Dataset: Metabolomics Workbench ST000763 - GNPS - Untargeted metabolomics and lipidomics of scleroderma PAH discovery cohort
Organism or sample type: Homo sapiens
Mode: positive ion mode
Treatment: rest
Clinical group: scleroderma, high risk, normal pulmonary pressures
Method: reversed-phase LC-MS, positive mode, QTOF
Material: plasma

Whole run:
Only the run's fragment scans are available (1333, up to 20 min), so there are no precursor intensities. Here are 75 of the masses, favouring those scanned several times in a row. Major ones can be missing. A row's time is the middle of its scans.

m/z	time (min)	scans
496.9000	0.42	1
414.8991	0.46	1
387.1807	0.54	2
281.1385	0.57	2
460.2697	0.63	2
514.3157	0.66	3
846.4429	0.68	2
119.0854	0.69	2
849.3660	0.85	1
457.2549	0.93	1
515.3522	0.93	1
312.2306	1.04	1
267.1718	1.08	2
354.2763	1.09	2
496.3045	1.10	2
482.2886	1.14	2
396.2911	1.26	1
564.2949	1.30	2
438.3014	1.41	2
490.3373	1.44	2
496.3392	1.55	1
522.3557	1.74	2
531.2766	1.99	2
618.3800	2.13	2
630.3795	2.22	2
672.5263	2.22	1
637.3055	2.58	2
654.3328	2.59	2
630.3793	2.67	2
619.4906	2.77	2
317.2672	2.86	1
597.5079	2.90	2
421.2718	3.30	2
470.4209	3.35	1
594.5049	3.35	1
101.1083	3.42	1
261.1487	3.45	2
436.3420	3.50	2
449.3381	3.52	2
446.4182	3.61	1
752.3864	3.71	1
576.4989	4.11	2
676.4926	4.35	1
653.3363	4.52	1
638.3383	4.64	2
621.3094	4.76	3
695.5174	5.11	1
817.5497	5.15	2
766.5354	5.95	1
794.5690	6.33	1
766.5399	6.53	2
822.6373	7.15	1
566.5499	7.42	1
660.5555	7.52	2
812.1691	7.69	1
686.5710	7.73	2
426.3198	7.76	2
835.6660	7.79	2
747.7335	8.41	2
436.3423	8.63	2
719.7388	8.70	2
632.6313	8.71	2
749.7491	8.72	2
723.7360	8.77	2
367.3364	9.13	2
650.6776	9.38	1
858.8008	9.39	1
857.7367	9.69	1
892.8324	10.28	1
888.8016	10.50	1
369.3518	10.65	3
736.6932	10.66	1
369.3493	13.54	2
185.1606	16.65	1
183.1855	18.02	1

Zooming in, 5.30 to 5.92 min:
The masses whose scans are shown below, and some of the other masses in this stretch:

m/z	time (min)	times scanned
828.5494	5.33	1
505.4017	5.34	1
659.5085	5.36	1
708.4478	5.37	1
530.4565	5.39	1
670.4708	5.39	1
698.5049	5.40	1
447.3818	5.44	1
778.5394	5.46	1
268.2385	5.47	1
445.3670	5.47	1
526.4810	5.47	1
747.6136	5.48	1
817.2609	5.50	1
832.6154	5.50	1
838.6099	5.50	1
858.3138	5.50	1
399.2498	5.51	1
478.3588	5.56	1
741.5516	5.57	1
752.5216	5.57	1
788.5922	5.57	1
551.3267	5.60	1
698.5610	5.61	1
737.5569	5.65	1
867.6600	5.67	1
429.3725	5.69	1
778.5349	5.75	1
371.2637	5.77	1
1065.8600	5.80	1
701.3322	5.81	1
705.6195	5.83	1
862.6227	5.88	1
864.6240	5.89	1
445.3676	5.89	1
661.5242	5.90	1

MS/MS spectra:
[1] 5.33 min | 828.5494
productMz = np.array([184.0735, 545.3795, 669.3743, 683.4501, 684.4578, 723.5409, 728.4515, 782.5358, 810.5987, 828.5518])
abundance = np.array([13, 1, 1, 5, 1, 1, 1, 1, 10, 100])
Lipid: PC 40:9 (C48H78NO8P, [M+H]+).
Assigned peaks: 828.5518 = C48H79NO8P+ precursor; 684.4578 = C37H67NO8P+; 184.0735 = C5H15NO4P+

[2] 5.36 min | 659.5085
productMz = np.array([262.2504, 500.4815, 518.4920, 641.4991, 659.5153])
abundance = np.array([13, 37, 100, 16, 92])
A weak lead: PE-Cer 34:2;O2, C36H71N2O6P, [M+H]+. Confidence 0.52.
Assigned peaks: 659.5153 = C36H72N2O6P+ precursor; 641.4991 = C36H70N2O5P+ loss of H2O; 518.4920 = C34H64NO2+

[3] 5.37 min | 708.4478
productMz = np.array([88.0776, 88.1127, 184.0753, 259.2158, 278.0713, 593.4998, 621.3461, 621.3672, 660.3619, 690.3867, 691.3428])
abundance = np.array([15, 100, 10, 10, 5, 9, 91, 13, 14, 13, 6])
Small ions: 88.1127 C5H14N+. Formula candidates: C42H62NO8+ 0.13.

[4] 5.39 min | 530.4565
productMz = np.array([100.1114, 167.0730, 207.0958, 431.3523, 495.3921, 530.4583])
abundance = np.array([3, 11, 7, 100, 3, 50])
Ion C34H60NO3+, likely [M+H]+ of C34H59NO3; structure open. Confidence 0.87.
Assigned peaks: 530.4583 = C34H60NO3+ precursor; 431.3523 = C28H47O3+ loss of C6H13N; 167.0730 = C12H9N+•

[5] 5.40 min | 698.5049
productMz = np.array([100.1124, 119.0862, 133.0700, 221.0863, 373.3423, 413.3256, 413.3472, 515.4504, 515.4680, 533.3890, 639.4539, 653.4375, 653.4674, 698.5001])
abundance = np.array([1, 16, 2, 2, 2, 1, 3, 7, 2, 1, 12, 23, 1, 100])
Small ions: 119.0862 C9H11+, 100.1124 C6H14N+.

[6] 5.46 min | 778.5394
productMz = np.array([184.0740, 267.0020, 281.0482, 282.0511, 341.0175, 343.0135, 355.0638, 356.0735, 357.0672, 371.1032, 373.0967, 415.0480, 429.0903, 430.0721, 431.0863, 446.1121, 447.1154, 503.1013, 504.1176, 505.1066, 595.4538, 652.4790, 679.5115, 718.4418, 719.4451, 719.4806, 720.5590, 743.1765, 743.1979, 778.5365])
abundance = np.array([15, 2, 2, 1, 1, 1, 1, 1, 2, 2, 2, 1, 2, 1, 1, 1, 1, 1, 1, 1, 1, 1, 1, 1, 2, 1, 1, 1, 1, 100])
Level 3: PC 36:6 | C44H76NO8P | [M+H]+.
Assigned peaks: 778.5365 = C44H77NO8P+ precursor; 371.1032 = C20H20O5P+; 184.0740 = C5H15NO4P+

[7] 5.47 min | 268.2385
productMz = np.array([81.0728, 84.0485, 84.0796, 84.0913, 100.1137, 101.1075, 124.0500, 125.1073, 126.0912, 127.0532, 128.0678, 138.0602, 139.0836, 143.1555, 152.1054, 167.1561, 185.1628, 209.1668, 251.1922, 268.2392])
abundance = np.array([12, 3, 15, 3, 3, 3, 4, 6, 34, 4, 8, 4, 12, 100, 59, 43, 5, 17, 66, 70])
Small ions: 143.1555 C8H19N2+, 125.1073 C7H13N2+.

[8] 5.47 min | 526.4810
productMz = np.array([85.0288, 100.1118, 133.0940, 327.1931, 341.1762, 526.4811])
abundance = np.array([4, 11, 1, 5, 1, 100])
Small ions: 100.1118 C6H14N+, 85.0288 C4H5O2+.

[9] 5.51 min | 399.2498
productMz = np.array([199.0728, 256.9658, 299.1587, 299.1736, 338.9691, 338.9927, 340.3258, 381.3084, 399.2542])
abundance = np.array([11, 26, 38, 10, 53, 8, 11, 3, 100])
The ion is C18H40O7P+. This scan alone may not settle the call.

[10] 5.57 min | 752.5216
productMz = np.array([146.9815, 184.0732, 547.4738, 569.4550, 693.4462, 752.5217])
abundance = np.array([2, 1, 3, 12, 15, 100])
Ion C40H76NNaO8P+, likely [M+Na]+ of C40H76NO8P; structure open. Confidence 0.98. Likely class: Glycerophospholipids.
Assigned peaks: 752.5217 = C40H76NNaO8P+ precursor; 693.4462 = C37H67NaO8P+ loss of C3H9N; 146.9815 = C2H5NaO4P+

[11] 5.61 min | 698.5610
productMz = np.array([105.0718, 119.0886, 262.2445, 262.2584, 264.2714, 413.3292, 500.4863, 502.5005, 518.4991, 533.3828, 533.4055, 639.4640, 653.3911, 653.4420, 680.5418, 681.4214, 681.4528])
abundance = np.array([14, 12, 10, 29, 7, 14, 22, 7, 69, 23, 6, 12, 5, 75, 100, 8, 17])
Tentative composition C40H76NO8+. This scan alone may not settle the call.

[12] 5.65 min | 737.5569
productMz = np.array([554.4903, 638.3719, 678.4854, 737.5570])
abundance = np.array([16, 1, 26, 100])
Ion C40H79N2NaO6P+, likely [M+Na]+ of C40H79N2O6P; structure open. Confidence 0.99.
Assigned peaks: 737.5570 = C40H79N2NaO6P+ precursor; 678.4854 = C37H70NNaO6P+ loss of C3H9N; 554.4903 = C35H65NNaO2+

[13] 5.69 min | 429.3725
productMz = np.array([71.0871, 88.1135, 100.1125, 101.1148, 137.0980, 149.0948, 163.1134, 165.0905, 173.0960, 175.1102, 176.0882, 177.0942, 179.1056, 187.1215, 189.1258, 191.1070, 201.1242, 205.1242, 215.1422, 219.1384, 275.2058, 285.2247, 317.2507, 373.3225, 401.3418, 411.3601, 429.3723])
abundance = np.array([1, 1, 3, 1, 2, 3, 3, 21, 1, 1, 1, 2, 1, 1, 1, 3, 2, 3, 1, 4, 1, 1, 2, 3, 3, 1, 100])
The ion is C29H49O2+. Confidence 0.94. Likely class: Prenol lipids. This scan alone may not settle the call.
Assigned peaks: 429.3723 = C29H49O2+ precursor; 401.3418 = C27H45O2+ loss of C2H4; 219.1384 = C14H19O2+; 215.1422 = C15H19O+; 191.1070 = C12H15O2+; 165.0905 = C10H13O2+

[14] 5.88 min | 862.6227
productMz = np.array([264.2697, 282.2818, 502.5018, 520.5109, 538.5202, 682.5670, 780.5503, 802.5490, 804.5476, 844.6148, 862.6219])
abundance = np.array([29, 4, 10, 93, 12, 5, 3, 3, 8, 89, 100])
[M+H]+ of Hex2Cer 18:1;O2/16:0, C46H87NO13; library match, given at the level the spectrum supports. Class: dihexosylceramide.
Assigned peaks: 862.6219 = C46H88NO13+ precursor; 804.5476 = C42H78NO13+ loss of C4H10; 682.5670 = C40H76NO7+; 538.5202 = C34H68NO3+; 520.5109 = C34H66NO2+; 264.2697 = C18H34N+

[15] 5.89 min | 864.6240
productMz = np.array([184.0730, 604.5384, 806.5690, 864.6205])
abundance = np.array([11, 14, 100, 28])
A weak lead: Hex2Cer 34:1;O2, C46H87NO13, [M+H]+. The selected precursor is its M+2 isotope peak. Confidence 0.67.

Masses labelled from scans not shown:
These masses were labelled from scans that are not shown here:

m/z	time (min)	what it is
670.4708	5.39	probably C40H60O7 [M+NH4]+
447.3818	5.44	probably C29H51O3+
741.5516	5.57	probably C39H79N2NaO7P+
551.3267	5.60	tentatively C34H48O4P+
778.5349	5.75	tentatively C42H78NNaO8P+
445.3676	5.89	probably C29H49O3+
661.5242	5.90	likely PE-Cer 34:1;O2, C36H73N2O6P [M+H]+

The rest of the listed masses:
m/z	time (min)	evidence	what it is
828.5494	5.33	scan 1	PC 40:9, C48H78NO8P [M+H]+
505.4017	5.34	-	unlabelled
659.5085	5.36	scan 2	tentatively PE-Cer 34:2;O2, C36H71N2O6P [M+H]+
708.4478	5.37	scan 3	unlabelled
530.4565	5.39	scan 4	probably C34H59NO3 [M+H]+
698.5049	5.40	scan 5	unlabelled
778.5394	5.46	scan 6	PC 36:6, C44H76NO8P [M+H]+
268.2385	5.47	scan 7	unlabelled
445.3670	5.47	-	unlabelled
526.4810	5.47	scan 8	unlabelled
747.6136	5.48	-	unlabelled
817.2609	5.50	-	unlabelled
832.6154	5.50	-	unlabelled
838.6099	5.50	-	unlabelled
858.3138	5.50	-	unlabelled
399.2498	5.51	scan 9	probably C18H40O7P+
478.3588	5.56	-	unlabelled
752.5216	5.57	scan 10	probably C40H76NO8P [M+Na]+
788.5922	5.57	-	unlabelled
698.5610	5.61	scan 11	tentatively C40H76NO8+
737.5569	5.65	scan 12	probably C40H79N2O6P [M+Na]+
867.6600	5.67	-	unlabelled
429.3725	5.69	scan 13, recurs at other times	probably C29H49O2+ (perhaps background, or a peak's tail)
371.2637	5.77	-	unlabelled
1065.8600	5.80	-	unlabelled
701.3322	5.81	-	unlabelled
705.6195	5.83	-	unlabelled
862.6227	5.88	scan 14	putatively Hex2Cer 18:1;O2/16:0, C46H87NO13 [M+H]+
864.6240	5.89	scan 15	perhaps an isotope peak of C46H88NO13+